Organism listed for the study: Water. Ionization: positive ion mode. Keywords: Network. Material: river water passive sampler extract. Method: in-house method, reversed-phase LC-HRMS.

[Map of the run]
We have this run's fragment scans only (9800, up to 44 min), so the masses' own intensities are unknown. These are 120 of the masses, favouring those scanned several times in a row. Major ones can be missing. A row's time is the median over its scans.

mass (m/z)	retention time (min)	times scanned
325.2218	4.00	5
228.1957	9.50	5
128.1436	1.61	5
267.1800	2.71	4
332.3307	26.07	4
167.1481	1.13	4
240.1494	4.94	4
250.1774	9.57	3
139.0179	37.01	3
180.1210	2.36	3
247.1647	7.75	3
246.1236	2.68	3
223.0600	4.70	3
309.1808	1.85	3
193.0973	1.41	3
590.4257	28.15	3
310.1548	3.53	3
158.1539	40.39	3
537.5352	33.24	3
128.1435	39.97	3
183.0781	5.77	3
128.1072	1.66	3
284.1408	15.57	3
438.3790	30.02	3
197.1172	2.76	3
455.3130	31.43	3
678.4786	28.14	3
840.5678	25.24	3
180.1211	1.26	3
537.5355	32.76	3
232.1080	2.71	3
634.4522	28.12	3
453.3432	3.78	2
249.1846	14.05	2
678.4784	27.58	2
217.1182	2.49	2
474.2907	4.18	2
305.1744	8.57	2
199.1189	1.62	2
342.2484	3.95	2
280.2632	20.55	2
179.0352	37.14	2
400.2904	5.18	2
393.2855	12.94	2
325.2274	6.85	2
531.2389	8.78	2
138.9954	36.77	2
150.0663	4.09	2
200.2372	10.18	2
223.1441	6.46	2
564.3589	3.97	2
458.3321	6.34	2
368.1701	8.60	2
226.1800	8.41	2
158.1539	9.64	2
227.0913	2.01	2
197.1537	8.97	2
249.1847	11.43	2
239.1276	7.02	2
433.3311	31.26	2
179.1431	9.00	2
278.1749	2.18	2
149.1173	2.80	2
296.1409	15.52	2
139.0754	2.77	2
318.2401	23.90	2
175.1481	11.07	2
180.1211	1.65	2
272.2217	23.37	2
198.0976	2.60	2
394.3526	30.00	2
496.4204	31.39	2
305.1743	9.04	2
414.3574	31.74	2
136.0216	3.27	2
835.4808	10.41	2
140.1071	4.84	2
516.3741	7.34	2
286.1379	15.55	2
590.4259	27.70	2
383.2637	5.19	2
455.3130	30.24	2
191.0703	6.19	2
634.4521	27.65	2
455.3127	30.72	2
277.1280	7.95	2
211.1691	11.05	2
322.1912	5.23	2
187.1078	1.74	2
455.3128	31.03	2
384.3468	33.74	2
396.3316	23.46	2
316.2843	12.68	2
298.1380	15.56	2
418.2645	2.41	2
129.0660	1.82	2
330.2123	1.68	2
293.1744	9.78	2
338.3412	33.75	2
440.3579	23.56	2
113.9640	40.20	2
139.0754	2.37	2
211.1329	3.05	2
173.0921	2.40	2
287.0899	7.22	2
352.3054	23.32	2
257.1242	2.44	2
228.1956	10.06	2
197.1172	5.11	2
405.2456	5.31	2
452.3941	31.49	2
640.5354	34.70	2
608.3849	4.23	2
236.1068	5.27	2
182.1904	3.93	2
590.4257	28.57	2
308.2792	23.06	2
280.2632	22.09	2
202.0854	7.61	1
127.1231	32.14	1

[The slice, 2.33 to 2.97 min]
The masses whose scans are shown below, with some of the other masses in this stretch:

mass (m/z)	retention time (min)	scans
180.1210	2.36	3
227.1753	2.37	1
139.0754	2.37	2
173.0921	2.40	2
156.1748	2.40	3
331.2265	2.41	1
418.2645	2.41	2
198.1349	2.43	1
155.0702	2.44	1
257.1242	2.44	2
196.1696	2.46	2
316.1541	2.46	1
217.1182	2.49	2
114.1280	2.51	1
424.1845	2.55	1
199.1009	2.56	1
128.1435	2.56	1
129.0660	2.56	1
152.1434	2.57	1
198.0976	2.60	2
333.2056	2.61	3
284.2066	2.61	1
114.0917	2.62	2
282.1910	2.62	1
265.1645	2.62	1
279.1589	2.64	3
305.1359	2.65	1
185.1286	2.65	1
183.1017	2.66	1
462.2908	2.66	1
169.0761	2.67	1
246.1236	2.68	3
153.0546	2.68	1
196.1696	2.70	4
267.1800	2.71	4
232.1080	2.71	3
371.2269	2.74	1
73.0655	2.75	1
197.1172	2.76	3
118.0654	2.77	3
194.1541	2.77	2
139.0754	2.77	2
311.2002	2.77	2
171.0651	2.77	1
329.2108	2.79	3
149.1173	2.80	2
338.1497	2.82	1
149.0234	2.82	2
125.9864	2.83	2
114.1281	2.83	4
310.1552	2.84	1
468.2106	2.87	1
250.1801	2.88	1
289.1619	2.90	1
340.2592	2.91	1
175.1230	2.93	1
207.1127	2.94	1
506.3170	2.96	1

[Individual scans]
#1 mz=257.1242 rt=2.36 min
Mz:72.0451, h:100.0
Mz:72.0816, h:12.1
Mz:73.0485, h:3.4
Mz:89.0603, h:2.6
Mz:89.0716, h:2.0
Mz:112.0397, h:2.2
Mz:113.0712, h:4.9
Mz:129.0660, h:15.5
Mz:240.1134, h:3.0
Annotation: Composition C10H17N4O4+; not identified further.
Assigned peaks: 72.0451 = C3H6NO+; 72.0816 = C4H10N+; 113.0712 = C5H9N2O+; 129.0660 = C5H9N2O2+

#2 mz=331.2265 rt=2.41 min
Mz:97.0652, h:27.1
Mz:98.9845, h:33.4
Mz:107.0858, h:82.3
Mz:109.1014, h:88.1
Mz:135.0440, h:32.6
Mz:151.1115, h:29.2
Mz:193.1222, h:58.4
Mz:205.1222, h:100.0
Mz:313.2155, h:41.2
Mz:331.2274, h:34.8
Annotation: Composition C21H31O3+; not identified further.
Assigned peaks: 97.0652 = C6H9O+; 107.0858 = C8H11+; 109.1014 = C8H13+; 135.0440 = C8H7O2+; 151.1115 = C10H15O+; 193.1222 = C12H17O2+; 205.1222 = C13H17O2+; 313.2155 = C21H29O2+; 331.2274 = C21H31O3+ precursor

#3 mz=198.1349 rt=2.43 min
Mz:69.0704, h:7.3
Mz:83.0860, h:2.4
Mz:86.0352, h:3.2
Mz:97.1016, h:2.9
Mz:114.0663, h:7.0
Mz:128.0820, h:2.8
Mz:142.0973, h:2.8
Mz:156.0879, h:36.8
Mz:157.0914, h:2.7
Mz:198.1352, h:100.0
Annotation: Ion C8H16N5O+, likely [M+H]+ of C8H15N5O; structure open.
Assigned peaks: 69.0704 = C5H9+; 114.0663 = C4H8N3O+; 128.0820 = C5H10N3O+; 142.0973 = C6H12N3O+; 156.0879 = C5H10N5O+; 198.1352 = C8H16N5O+ precursor
Structure candidates for C8H15N5O [M+H]+, most likely first: 0.11 Atrazine-2-hydroxy, CCNc1nc(O)nc(NC(C)C)n1; 0.89 none of these

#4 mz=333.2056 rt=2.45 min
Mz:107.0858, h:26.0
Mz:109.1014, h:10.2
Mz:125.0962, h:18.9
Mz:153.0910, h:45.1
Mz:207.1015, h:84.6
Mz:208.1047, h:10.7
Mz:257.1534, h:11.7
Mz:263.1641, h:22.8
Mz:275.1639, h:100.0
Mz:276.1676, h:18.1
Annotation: Tentatively Cannabichromanon, CCCCCc1cc(O)c2c(c1)OC(C)(C)C(CCC(C)=O)C2=O or a related isomer (C20H28O4, [M+H]+). Class: Benzopyrans.
Assigned peaks: 107.0858 = C8H11+; 109.1014 = C8H13+; 125.0962 = C8H13O+; 153.0910 = C9H13O2+; 207.1015 = C12H15O3+; 257.1534 = C17H21O2+; 263.1641 = C16H23O3+; 275.1639 = C17H23O3+
Structure candidates for C20H28O4 [M+H]+, most likely first: 0.47 Cannabichromanon, CCCCCc1cc(O)c2c(c1)OC(C)(C)C(CCC(C)=O)C2=O; 0.53 none of these

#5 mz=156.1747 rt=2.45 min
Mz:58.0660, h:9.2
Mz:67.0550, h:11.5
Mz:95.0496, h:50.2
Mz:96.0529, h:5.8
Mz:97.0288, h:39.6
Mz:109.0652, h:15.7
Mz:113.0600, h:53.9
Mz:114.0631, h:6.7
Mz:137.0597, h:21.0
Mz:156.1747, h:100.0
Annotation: Ion formula probably C10H22N+. Some main peaks are unassigned, so the spectrum may be mixed.

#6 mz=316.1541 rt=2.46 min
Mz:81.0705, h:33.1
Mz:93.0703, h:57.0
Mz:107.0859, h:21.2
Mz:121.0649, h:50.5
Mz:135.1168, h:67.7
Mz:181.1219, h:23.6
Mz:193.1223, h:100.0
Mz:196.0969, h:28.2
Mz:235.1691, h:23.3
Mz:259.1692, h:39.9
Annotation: Ion C18H22NO4+, likely [M+H]+ of C18H21NO4; structure open.
Assigned peaks: 81.0705 = C6H9+; 93.0703 = C7H9+; 107.0859 = C8H11+; 121.0649 = C8H9O+; 135.1168 = C10H15+; 181.1219 = C11H17O2+; 193.1223 = C12H17O2+; 196.0969 = C10H14NO3+

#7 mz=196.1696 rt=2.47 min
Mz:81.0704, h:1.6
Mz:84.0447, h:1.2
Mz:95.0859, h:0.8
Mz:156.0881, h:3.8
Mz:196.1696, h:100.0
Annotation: Ion formula probably C12H22NO+.

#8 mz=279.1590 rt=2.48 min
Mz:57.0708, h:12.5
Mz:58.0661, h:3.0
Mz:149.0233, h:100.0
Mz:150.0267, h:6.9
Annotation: Ion C16H23O4+, likely [M+H]+ of C16H22O4; structure open. Class: Benzene and substituted derivatives.
Assigned peaks: 57.0708 = C4H9+; 149.0233 = C8H5O3+

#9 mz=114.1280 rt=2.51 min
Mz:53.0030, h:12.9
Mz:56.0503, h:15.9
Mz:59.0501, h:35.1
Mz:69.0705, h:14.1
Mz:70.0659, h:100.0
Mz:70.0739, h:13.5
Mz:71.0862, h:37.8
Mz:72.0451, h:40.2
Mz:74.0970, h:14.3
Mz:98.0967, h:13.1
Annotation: Ion C7H16N+, likely [M+H]+ of C7H15N; structure open. A better scan would help confirm this.
Assigned peaks: 56.0503 = C3H6N+; 69.0705 = C5H9+; 70.0659 = C4H8N+; 71.0862 = C5H11+; 74.0970 = C4H12N+; 98.0967 = C6H12N+
Structure candidates for C7H15N [M+H]+, most likely first: 0.11 Azocane, C1CCCNCCC1; 0.05 2,6-Dimethylpiperidine, CC1CCCC(C)N1; 0.04 2-ethylpiperidine, CCC1CCCCN1; 0.04 2,4-dimethylpiperidine, CC1CCNC(C)C1; 0.76 none of these

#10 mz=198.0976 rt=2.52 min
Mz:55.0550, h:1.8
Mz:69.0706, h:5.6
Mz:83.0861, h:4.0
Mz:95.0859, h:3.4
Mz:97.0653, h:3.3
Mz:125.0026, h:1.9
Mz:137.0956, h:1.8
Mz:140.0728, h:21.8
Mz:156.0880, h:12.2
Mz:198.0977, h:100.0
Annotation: Neutral losses: C2H2O to 156.0880. No confident formula. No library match.

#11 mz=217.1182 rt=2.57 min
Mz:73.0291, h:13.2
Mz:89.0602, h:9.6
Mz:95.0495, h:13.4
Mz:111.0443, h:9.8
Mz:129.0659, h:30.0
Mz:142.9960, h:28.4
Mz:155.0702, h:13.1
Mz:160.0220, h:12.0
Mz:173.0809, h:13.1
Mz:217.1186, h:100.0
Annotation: Ion formula probably C9H17N2O4+. The call may need more than this one scan.
Assigned peaks: 73.0291 = C3H5O2+; 89.0602 = C4H9O2+; 95.0495 = C6H7O+; 111.0443 = C6H7O2+; 129.0659 = C5H9N2O2+; 155.0702 = C8H11O3+; 173.0809 = C8H13O4+; 217.1186 = C9H17N2O4+ precursor

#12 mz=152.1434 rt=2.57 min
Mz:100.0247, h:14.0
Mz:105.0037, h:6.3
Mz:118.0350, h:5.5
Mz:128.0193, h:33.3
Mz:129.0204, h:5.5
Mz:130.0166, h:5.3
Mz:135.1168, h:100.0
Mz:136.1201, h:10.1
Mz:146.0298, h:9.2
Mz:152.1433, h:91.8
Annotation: Composition C10H18N+; not identified further.
Assigned peaks: 135.1168 = C10H15+; 152.1433 = C10H18N+ precursor

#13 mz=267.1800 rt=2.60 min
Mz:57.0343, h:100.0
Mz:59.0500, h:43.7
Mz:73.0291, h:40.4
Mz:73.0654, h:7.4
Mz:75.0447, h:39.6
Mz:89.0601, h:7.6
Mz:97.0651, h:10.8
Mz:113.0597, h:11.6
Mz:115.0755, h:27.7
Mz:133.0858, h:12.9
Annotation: Ion C12H27O6+, likely [M+H]+ of C12H26O6; structure open.
Assigned peaks: 57.0343 = C3H5O+; 59.0500 = C3H7O+; 73.0291 = C3H5O2+; 73.0654 = C4H9O+; 75.0447 = C3H7O2+; 89.0601 = C4H9O2+; 97.0651 = C6H9O+; 113.0597 = C6H9O2+; 115.0755 = C6H11O2+; 133.0858 = C6H13O3+
Structure candidates for C12H26O6 [M+H]+, most likely first: 0.09 1-[2,3-bis(2-hydroxypropoxy)propoxy]propan-2-ol, CC(O)COCC(COCC(C)O)OCC(C)O; 0.06 3-[2,3-bis(3-hydroxypropoxy)propoxy]propan-1-ol, OCCCOCC(COCCCO)OCCCO; 0.85 none of these

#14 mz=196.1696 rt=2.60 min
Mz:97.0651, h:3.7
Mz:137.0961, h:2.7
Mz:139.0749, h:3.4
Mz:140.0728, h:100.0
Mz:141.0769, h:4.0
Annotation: Composition C12H22NO+; not identified further. A better scan would help confirm this. Some main peaks are unassigned, so the spectrum may be mixed.

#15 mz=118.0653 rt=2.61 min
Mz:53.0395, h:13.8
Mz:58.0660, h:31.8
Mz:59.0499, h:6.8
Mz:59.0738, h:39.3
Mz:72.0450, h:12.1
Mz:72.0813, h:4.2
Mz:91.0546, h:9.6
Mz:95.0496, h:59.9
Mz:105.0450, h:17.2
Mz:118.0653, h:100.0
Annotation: Ion formula probably C8H8N+. The call may need more than this one scan.

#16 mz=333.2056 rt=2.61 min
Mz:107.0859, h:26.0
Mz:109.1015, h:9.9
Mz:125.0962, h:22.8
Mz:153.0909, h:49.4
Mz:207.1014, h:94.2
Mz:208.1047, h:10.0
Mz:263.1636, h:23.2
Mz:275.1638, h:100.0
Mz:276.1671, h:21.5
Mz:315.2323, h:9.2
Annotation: Tentatively Cannabichromanon, CCCCCc1cc(O)c2c(c1)OC(C)(C)C(CCC(C)=O)C2=O or a related isomer (C20H28O4, [M+H]+). Class: Benzopyrans.
Assigned peaks: 107.0859 = C8H11+; 109.1015 = C8H13+; 125.0962 = C8H13O+; 153.0909 = C9H13O2+; 207.1014 = C12H15O3+; 263.1636 = C16H23O3+; 275.1638 = C17H23O3+
Structure candidates for C20H28O4 [M+H]+, most likely first: 0.47 Cannabichromanon, CCCCCc1cc(O)c2c(c1)OC(C)(C)C(CCC(C)=O)C2=O; 0.53 none of these

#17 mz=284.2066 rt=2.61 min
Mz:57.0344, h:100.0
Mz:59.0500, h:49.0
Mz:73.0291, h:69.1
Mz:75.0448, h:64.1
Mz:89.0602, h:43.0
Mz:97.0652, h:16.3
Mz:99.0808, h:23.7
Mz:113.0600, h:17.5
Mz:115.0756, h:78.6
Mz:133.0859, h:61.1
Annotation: Ion C12H30NO6+, likely [M+NH4]+ of C12H26O6; structure open.
Assigned peaks: 57.0344 = C3H5O+; 59.0500 = C3H7O+; 73.0291 = C3H5O2+; 75.0448 = C3H7O2+; 89.0602 = C4H9O2+; 97.0652 = C6H9O+; 99.0808 = C6H11O+; 113.0600 = C6H9O2+; 115.0756 = C6H11O2+; 133.0859 = C6H13O3+
Structure candidates for C12H26O6 [M+NH4]+, most likely first: 0.30 1-[2,3-bis(2-hydroxypropoxy)propoxy]propan-2-ol, CC(O)COCC(COCC(C)O)OCC(C)O; 0.04 3-[2,3-bis(3-hydroxypropoxy)propoxy]propan-1-ol, OCCCOCC(COCCCO)OCCCO; 0.66 none of these

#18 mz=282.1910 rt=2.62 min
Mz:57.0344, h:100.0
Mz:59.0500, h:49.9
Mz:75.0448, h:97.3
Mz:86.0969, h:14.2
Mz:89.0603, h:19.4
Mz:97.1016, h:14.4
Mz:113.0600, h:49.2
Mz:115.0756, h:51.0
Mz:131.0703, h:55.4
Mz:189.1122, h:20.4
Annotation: Ion C12H28NO6+, likely [M+NH4]+ of C12H24O6; structure open.
Assigned peaks: 57.0344 = C3H5O+; 59.0500 = C3H7O+; 75.0448 = C3H7O2+; 89.0603 = C4H9O2+; 97.1016 = C7H13+; 113.0600 = C6H9O2+; 115.0756 = C6H11O2+; 131.0703 = C6H11O3+; 189.1122 = C9H17O4+

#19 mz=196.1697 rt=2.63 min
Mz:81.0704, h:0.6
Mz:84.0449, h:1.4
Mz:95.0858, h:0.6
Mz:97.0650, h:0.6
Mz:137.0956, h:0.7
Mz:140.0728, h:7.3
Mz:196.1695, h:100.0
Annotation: Ion formula probably C12H22NO+. A better scan would help confirm this.

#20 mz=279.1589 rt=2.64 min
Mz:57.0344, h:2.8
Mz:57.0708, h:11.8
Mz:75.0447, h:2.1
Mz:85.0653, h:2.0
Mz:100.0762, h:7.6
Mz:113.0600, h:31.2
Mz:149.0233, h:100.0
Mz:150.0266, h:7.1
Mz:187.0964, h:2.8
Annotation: Ion C16H23O4+, likely [M+H]+ of C16H22O4; structure open. Class: Benzene and substituted derivatives.
Assigned peaks: 57.0708 = C4H9+; 113.0600 = C6H9O2+; 149.0233 = C8H5O3+

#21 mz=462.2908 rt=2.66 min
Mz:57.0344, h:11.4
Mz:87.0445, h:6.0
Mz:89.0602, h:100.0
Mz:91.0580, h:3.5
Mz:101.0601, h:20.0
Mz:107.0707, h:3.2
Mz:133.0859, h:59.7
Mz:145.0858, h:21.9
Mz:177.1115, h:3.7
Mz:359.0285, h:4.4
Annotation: Ion C19H44NO11+, likely [M+NH4]+ of C19H40O11; structure open. Class: Glycerolipids.
Assigned peaks: 57.0344 = C3H5O+; 87.0445 = C4H7O2+; 89.0602 = C4H9O2+; 101.0601 = C5H9O2+; 133.0859 = C6H13O3+; 145.0858 = C7H13O3+
Structure candidates for C19H40O11 [M+NH4]+, most likely first: 0.06 OCCOCCOCCOCCOCC(O)COCCOCCOCCOCCO (in silico); 0.05 OCCOCCOCCOCCOCCOCC(O)COCCOCCOCCO (in silico); 0.89 none of these

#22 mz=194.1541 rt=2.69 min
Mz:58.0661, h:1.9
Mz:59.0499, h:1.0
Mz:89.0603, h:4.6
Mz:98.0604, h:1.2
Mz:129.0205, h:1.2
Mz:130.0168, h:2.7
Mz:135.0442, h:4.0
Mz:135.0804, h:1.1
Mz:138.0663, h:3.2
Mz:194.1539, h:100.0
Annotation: Neutral losses: C3H9N to 135.0804. Fragments with one fitting formula: 135.0804 C9H11O+, 98.0604 C5H8NO+. No confident formula. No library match.

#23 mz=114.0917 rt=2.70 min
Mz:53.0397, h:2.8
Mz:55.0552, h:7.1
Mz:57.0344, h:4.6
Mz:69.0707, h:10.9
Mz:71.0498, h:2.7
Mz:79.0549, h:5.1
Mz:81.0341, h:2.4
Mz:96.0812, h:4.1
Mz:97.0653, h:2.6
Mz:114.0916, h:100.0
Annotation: Composition C6H12NO+; not identified further. Possibly formed in the source.
Assigned peaks: 55.0552 = C4H7+; 57.0344 = C3H5O+; 69.0707 = C5H9+; 71.0498 = C4H7O+; 79.0549 = C6H7+; 96.0812 = C6H10N+; 97.0653 = C6H9O+; 114.0916 = C6H12NO+ precursor

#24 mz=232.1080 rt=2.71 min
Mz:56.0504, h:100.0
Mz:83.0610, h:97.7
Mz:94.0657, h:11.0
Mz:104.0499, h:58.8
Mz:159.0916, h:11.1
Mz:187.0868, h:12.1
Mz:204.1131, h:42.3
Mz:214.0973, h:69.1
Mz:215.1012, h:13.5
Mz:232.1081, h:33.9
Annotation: [M+H]+ of C12H13N3O2, probably 4-Formylaminoantipyrine, Cc1c(NC=O)c(=O)n(-c2ccccc2)n1C. Class: Azoles.
Assigned peaks: 56.0504 = C3H6N+; 83.0610 = C4H7N2+; 94.0657 = C6H8N+; 104.0499 = C7H6N+; 159.0916 = C10H11N2+; 187.0868 = C11H11N2O+; 204.1131 = C11H14N3O+; 214.0973 = C12H12N3O+; 232.1081 = C12H14N3O2+ precursor
Structure candidates for C12H13N3O2 [M+H]+, most likely first: 0.83 4-Formylaminoantipyrine, Cc1c(NC=O)c(=O)n(-c2ccccc2)n1C; 0.17 none of these

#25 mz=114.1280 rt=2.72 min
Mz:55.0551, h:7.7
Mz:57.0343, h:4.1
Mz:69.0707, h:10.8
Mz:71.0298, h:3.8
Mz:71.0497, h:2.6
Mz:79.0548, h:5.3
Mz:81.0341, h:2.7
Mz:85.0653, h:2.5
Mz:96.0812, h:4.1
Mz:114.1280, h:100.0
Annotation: Ion formula probably C7H16N+. The call may need more than this one scan.

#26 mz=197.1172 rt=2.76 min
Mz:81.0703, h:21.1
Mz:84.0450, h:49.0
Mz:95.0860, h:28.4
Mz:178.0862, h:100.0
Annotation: Composition C11H17O3+; not identified further. A better scan would help confirm this.

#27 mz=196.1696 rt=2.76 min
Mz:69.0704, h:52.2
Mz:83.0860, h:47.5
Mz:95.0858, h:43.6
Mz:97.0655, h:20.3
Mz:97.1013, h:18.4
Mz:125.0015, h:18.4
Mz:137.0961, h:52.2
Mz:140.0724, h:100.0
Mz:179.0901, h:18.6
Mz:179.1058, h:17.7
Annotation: Ion formula probably C12H22NO+.
Assigned peaks: 69.0704 = C5H9+; 83.0860 = C6H11+; 95.0858 = C7H11+; 97.0655 = C6H9O+; 97.1013 = C7H13+; 137.0961 = C9H13O+

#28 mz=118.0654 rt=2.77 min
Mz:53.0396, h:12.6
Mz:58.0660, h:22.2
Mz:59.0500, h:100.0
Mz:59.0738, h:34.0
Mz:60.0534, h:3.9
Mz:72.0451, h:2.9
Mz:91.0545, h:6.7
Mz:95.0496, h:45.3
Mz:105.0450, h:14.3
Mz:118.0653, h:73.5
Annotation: Composition C8H8N+; not identified further. A better scan would help confirm this.

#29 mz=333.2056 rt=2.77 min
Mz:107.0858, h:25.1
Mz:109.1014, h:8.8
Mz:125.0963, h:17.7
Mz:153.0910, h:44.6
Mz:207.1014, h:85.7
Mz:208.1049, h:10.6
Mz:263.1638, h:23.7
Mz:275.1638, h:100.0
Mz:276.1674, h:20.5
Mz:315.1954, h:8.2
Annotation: Tentatively Cannabichromanon, CCCCCc1cc(O)c2c(c1)OC(C)(C)C(CCC(C)=O)C2=O or a related isomer (C20H28O4, [M+H]+). Class: Benzopyrans.
Assigned peaks: 107.0858 = C8H11+; 109.1014 = C8H13+; 125.0963 = C8H13O+; 153.0910 = C9H13O2+; 207.1014 = C12H15O3+; 263.1638 = C16H23O3+; 275.1638 = C17H23O3+; 315.1954 = C20H27O3+
Structure candidates for C20H28O4 [M+H]+, most likely first: 0.47 Cannabichromanon, CCCCCc1cc(O)c2c(c1)OC(C)(C)C(CCC(C)=O)C2=O; 0.53 none of these

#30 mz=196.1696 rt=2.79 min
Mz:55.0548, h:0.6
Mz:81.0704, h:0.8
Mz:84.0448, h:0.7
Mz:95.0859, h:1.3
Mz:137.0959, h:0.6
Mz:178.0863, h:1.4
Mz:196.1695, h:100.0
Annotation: Composition C12H22NO+; not identified further.
Assigned peaks: 55.0548 = C4H7+; 81.0704 = C6H9+; 84.0448 = C4H6NO+; 95.0859 = C7H11+; 137.0959 = C9H13O+; 196.1695 = C12H22NO+ precursor

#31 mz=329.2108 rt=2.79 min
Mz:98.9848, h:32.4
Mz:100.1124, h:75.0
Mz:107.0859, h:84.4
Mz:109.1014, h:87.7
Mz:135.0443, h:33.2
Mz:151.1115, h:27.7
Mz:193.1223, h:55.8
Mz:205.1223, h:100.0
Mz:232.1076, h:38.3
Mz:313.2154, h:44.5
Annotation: Ion C21H29O3+, likely [M+H]+ of C21H28O3; structure open.
Assigned peaks: 107.0859 = C8H11+; 109.1014 = C8H13+; 135.0443 = C8H7O2+; 151.1115 = C10H15O+; 193.1223 = C12H17O2+; 205.1223 = C13H17O2+

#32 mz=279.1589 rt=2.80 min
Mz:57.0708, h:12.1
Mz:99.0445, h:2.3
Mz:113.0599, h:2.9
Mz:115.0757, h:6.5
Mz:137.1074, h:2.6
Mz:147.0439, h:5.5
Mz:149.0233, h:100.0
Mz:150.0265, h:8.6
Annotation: Ion C16H23O4+, likely [M+H]+ of C16H22O4; structure open. Class: Benzene and substituted derivatives.
Assigned peaks: 57.0708 = C4H9+; 115.0757 = C6H11O2+; 147.0439 = C9H7O2+; 149.0233 = C8H5O3+

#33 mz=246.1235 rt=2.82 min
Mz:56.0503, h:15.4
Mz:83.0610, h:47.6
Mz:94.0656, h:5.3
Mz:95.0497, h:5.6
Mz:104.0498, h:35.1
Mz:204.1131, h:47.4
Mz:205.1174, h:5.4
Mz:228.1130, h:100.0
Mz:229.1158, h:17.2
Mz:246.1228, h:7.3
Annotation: Putatively 4-Acetamidoantipyrine (C13H15N3O2, [M+H]+): Cc1c(NC(C)=O)c(=O)n(-c2ccccc2)n1C A positional isomer or stereoisomer could give the same spectrum. Compound class: Organoheterocyclic compounds > Azoles.
Assigned peaks: 56.0503 = C3H6N+; 83.0610 = C4H7N2+; 94.0656 = C6H8N+; 95.0497 = C6H7O+; 104.0498 = C7H6N+; 204.1131 = C11H14N3O+; 228.1130 = C13H14N3O+; 246.1228 = C13H16N3O2+ precursor

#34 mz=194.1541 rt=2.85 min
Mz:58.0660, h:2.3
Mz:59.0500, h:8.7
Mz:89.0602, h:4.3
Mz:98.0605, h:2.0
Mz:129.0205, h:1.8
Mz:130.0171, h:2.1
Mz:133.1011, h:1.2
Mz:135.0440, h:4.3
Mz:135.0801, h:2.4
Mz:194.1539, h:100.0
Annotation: Neutral losses: C3H9N to 135.0801. Fragments with one fitting formula: 135.0801 C9H11O+, 133.1011 C10H13+, 98.0605 C5H8NO+. No confident formula. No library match.

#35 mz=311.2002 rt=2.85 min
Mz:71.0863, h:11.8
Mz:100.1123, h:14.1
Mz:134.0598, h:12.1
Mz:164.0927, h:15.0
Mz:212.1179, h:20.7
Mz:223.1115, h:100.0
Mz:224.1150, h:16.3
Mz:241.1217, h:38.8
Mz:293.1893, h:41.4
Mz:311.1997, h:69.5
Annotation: [M+H]+ of C21H26O2: Cannabinol, CCCCCc1cc(O)c2c(c1)OC(C)(C)c1ccc(C)cc1-2, or an isomer much like it. Class: Benzopyrans.
Assigned peaks: 71.0863 = C5H11+; 223.1115 = C16H15O+; 241.1217 = C16H17O2+; 293.1893 = C21H25O+; 311.1997 = C21H27O2+ precursor
Structure candidates for C21H26O2 [M+H]+, most likely first: 0.35 Cannabinol, CCCCCc1cc(O)c2c(c1)OC(C)(C)c1ccc(C)cc1-2; 0.05 Cannabinodiol, C=C(C)c1ccc(C)cc1-c1c(O)cc(CCCCC)cc1O; 0.04 6,6,10-trimethyl-3-pentylbenzo[c]chromen-1-ol, CCCCCc1cc(O)c2c(c1)OC(C)(C)c1cccc(C)c1-2; 0.56 none of these

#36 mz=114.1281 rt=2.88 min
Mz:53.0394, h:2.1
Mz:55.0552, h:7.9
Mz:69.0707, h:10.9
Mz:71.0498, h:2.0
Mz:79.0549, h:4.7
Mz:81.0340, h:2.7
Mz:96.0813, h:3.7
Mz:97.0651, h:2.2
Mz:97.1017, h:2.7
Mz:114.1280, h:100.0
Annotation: Ion formula probably C7H16N+. The call may need more than this one scan.
Assigned peaks: 53.0394 = C4H5+; 55.0552 = C4H7+; 69.0707 = C5H9+; 97.1017 = C7H13+; 114.1280 = C7H16N+ precursor

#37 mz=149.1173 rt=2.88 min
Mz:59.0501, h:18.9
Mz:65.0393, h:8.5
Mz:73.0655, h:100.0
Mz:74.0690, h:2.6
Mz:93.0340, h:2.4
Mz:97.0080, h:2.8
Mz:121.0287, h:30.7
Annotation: Ion C7H17O3+, likely [M+H]+ of C7H16O3; structure open. Class: Organooxygen compounds. A better scan would help confirm this.
Assigned peaks: 59.0501 = C3H7O+; 65.0393 = C5H5+; 73.0655 = C4H9O+

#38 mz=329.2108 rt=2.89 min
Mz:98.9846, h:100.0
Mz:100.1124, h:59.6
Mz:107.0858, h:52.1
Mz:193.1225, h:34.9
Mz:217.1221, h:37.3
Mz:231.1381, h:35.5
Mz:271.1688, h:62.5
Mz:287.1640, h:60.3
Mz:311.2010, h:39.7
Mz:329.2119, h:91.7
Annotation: Ion C21H29O3+, likely [M+H]+ of C21H28O3; structure open. Class: Benzopyrans.
Assigned peaks: 107.0858 = C8H11+; 193.1225 = C12H17O2+; 217.1221 = C14H17O2+; 231.1381 = C15H19O2+; 271.1688 = C18H23O2+; 287.1640 = C18H23O3+; 311.2010 = C21H27O2+; 329.2119 = C21H29O3+ precursor
Structure candidates for C21H28O3 [M+H]+, most likely first: 0.08 CCCCCc1cc(O)c2c(c1)OC(C)(C)C1=C2C(=O)C(C)CC1; 0.08 CCCCCc1cc(O)c2c(c1)OC(C)(C)C1=C2CC(C)CC1=O; 0.84 none of these

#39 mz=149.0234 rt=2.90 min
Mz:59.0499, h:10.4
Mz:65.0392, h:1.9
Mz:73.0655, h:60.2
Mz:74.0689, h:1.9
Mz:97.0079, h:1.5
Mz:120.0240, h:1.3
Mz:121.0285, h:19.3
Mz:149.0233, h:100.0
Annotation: Composition C8H5O3+; not identified further.

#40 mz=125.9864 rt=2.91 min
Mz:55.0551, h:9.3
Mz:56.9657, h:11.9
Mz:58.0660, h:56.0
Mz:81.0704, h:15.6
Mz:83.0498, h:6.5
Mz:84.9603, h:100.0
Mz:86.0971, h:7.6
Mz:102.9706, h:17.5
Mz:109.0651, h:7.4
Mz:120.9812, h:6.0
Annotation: No confident formula. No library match.

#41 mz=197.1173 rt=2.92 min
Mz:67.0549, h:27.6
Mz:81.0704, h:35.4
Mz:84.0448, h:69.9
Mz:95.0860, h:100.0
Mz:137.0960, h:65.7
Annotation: Ion C11H17O3+, likely [M+H]+ of C11H16O3; structure open.
Assigned peaks: 67.0549 = C5H7+; 81.0704 = C6H9+; 95.0860 = C7H11+; 137.0960 = C9H13O+

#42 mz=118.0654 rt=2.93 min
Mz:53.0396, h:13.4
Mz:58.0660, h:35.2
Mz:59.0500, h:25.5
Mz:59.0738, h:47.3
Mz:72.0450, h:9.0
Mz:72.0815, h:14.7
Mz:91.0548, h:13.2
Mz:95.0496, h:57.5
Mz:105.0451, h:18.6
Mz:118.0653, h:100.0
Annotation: Ion formula probably C8H8N+. The call may need more than this one scan.

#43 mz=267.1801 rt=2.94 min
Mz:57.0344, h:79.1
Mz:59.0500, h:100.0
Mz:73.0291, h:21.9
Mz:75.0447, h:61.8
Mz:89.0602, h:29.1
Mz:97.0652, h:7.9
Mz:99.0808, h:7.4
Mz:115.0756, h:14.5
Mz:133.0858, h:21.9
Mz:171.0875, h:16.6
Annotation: Ion C12H27O6+, likely [M+H]+ of C12H26O6; structure open.
Assigned peaks: 57.0344 = C3H5O+; 59.0500 = C3H7O+; 73.0291 = C3H5O2+; 75.0447 = C3H7O2+; 89.0602 = C4H9O2+; 97.0652 = C6H9O+; 99.0808 = C6H11O+; 115.0756 = C6H11O2+; 133.0858 = C6H13O3+
Structure candidates for C12H26O6 [M+H]+, most likely first: 0.09 1-[2,3-bis(2-hydroxypropoxy)propoxy]propan-2-ol, CC(O)COCC(COCC(C)O)OCC(C)O; 0.06 3-[2,3-bis(3-hydroxypropoxy)propoxy]propan-1-ol, OCCCOCC(COCCCO)OCCCO; 0.85 none of these

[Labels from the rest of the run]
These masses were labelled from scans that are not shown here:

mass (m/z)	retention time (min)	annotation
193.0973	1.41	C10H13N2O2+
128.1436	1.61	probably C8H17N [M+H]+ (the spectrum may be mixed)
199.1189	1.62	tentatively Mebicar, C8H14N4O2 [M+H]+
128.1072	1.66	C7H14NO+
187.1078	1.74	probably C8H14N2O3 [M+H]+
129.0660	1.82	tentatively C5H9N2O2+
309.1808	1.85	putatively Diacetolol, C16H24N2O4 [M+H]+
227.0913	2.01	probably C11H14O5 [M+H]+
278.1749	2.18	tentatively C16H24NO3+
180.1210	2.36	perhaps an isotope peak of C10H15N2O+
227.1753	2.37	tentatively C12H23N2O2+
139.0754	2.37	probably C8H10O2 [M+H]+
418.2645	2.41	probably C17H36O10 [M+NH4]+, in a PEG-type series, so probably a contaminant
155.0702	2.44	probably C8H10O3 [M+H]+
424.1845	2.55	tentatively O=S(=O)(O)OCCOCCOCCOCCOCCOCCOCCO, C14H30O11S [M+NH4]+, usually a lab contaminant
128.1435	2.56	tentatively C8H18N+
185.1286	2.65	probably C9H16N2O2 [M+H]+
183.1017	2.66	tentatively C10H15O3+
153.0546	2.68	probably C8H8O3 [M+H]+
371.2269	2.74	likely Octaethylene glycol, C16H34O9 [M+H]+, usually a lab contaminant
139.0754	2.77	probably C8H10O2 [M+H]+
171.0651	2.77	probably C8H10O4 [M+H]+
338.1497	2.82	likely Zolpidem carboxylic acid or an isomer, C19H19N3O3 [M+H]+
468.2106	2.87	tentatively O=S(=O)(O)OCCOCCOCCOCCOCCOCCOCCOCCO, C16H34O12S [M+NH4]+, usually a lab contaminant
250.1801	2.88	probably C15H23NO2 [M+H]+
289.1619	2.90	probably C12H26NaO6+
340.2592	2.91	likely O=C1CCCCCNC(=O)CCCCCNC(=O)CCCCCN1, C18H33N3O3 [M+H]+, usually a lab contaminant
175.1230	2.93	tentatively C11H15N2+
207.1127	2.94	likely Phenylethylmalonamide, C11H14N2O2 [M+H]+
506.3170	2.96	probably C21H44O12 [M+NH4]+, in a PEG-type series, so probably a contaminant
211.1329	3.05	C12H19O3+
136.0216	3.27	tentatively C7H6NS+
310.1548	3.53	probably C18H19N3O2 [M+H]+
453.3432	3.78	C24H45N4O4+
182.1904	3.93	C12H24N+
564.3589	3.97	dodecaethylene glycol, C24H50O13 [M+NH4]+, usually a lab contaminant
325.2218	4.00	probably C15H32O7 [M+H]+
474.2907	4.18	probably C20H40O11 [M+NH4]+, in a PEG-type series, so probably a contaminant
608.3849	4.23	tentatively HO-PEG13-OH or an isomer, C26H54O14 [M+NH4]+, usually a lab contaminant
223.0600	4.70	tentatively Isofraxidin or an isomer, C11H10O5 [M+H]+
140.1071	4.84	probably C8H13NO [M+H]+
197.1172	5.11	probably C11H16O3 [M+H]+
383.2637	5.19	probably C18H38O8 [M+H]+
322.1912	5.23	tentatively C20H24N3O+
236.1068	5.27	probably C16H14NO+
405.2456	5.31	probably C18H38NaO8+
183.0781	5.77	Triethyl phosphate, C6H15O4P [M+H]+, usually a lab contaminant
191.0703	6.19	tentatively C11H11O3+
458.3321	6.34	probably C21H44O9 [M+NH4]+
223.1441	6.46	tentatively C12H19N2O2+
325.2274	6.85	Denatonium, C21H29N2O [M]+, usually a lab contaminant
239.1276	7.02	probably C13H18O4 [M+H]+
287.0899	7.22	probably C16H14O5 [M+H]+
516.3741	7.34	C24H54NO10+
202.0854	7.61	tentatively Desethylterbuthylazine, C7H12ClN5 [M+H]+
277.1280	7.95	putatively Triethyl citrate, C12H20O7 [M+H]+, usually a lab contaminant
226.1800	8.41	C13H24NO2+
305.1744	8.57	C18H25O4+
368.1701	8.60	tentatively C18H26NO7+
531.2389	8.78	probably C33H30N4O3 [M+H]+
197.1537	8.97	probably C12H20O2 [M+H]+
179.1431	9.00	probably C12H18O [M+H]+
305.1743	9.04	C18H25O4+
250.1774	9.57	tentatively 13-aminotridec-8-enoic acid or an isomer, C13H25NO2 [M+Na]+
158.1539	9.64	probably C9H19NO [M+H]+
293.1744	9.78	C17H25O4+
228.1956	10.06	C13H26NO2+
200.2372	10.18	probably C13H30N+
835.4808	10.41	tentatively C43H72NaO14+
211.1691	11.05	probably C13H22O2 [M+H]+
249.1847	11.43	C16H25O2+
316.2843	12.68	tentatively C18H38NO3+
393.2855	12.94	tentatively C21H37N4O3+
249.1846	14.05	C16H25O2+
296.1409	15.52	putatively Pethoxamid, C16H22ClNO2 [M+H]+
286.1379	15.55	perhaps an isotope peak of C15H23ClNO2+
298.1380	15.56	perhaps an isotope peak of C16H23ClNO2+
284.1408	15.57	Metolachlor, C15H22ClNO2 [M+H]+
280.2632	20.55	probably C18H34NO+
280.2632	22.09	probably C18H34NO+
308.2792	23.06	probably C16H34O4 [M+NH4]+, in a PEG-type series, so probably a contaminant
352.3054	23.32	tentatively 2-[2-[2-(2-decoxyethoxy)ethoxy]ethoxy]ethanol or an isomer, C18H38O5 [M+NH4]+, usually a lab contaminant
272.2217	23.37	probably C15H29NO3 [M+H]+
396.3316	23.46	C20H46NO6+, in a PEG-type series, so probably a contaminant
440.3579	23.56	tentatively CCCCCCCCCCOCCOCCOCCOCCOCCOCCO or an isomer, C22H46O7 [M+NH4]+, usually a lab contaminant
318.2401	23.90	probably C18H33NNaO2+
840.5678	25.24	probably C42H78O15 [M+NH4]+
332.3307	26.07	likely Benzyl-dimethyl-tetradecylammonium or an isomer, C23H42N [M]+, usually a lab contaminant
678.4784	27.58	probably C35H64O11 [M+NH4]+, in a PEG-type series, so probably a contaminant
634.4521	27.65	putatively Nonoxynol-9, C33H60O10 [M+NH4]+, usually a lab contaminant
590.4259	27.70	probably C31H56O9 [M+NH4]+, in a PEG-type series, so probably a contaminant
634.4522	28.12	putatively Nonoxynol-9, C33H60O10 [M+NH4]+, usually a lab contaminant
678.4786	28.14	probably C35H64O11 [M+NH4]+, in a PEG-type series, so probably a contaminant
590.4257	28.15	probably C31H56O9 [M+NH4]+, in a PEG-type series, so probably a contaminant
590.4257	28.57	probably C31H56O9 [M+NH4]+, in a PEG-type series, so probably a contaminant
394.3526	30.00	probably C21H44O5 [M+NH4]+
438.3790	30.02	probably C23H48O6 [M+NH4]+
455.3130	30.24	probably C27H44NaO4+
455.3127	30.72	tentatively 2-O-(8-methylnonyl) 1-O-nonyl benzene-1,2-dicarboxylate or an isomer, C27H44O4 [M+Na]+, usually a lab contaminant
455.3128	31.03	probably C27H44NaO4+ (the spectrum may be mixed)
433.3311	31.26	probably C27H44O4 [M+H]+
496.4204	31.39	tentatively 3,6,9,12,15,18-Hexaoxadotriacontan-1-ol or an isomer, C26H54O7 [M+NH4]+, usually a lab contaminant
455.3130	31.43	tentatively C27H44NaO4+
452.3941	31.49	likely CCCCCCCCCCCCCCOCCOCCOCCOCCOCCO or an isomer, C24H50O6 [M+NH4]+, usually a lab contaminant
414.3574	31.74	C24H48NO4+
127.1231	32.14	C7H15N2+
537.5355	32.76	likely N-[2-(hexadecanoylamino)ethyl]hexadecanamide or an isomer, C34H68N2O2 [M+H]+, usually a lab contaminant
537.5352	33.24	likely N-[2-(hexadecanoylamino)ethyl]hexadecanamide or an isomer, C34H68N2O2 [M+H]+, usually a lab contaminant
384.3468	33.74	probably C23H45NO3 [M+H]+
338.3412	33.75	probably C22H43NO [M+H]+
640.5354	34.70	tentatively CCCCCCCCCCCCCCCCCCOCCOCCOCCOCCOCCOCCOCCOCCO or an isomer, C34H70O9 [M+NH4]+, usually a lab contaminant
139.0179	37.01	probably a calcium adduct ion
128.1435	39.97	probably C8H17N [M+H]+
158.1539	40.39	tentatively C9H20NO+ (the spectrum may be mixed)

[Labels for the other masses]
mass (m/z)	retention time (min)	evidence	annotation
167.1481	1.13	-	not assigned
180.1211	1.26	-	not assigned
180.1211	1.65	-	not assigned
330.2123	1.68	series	probably a PEG-type polymer or detergent, one of a series 44.026 Da apart in neutral mass
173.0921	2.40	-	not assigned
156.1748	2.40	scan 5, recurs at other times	tentatively C10H22N+ (the spectrum may be mixed) (perhaps background, or a peak's tail)
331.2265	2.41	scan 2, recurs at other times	C21H31O3+ (perhaps background, or a peak's tail)
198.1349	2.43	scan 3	probably C8H15N5O [M+H]+
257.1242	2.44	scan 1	C10H17N4O4+
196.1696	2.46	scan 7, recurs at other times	tentatively C12H22NO+ (perhaps background, or a peak's tail)
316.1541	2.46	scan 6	probably C18H21NO4 [M+H]+
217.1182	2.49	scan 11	tentatively C9H17N2O4+
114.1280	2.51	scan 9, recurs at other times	probably C7H15N [M+H]+ (perhaps background, or a peak's tail)
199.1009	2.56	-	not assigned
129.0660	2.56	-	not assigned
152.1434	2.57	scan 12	C10H18N+
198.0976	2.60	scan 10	not assigned
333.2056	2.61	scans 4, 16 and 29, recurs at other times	tentatively Cannabichromanon or an isomer, C20H28O4 [M+H]+ (perhaps background, or a peak's tail)
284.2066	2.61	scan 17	probably C12H26O6 [M+NH4]+
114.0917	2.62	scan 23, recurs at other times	C6H12NO+ (perhaps background, or a peak's tail)
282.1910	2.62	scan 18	probably C12H24O6 [M+NH4]+
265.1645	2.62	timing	probably [M+H]+ of the molecule that gives 282.1910 (C12H24O6)
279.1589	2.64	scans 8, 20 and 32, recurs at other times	probably C16H22O4 [M+H]+ (perhaps background, or a peak's tail)
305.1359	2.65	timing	probably [M+K]+ of the molecule that gives 267.1800 (C12H26O6)
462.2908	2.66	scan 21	probably C19H40O11 [M+NH4]+, in a PEG-type series, so probably a contaminant
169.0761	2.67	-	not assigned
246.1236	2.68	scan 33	putatively 4-Acetamidoantipyrine, C13H15N3O2 [M+H]+
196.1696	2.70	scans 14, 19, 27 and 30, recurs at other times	probably C12H22NO+ (the spectrum may be mixed) (perhaps background, or a peak's tail)
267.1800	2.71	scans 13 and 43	probably C12H26O6 [M+H]+
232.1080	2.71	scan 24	likely 4-Formylaminoantipyrine, C12H13N3O2 [M+H]+
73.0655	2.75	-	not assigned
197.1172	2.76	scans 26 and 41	probably C11H16O3 [M+H]+
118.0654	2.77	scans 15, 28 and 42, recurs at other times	tentatively C8H8N+ (perhaps background, or a peak's tail)
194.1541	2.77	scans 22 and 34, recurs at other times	not assigned (perhaps background, or a peak's tail)
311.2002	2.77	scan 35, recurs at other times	Cannabinol or an isomer, C21H26O2 [M+H]+ (perhaps background, or a peak's tail)
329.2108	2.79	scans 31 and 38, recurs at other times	probably C21H28O3 [M+H]+ (perhaps background, or a peak's tail)
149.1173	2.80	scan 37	probably C7H16O3 [M+H]+
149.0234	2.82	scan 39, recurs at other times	probably C8H5O3+ (perhaps background, or a peak's tail)
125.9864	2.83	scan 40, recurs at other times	not assigned (perhaps background, or a peak's tail)
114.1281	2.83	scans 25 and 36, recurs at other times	tentatively C7H16N+ (perhaps background, or a peak's tail)
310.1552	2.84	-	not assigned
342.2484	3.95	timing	probably [M+NH4]+ of the molecule that gives 325.2218 (C15H32O7)
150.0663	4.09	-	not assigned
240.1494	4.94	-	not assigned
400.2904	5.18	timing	probably [M+NH4]+ of the molecule that gives 383.2637 (C18H38O8)
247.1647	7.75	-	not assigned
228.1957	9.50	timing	probably [M+H]+ of the molecule that gives 250.1774 (tentatively 13-aminotridec-8-enoic acid or an isomer)
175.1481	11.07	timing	probably [M+H-2H2O]+ of the molecule that gives 211.1691 (C13H22O2)
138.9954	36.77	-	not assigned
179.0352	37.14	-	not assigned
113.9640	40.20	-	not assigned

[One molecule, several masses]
- At 2.62 min, 2 masses probably come from one molecule, C12H24O6: 282.1910 [M+NH4]+ and 265.1645 [M+H]+.
- At 2.71 min, 2 masses probably come from one molecule, C12H26O6: 267.1800 [M+H]+ and 305.1359 [M+K]+.
- At 4.00 min, 2 masses probably come from one molecule, C15H32O7: 325.2218 [M+H]+ and 342.2484 [M+NH4]+.
- At 5.19 min, 2 masses probably come from one molecule, C18H38O8: 383.2637 [M+H]+ and 400.2904 [M+NH4]+.
- At 9.57 min, 2 masses probably come from one molecule, tentatively 13-aminotridec-8-enoic acid or an isomer (C13H25NO2): 250.1774 [M+Na]+ and 228.1957 [M+H]+.
- At 11.05 min, 2 masses probably come from one molecule, C13H22O2: 211.1691 [M+H]+ and 175.1481 [M+H-2H2O]+.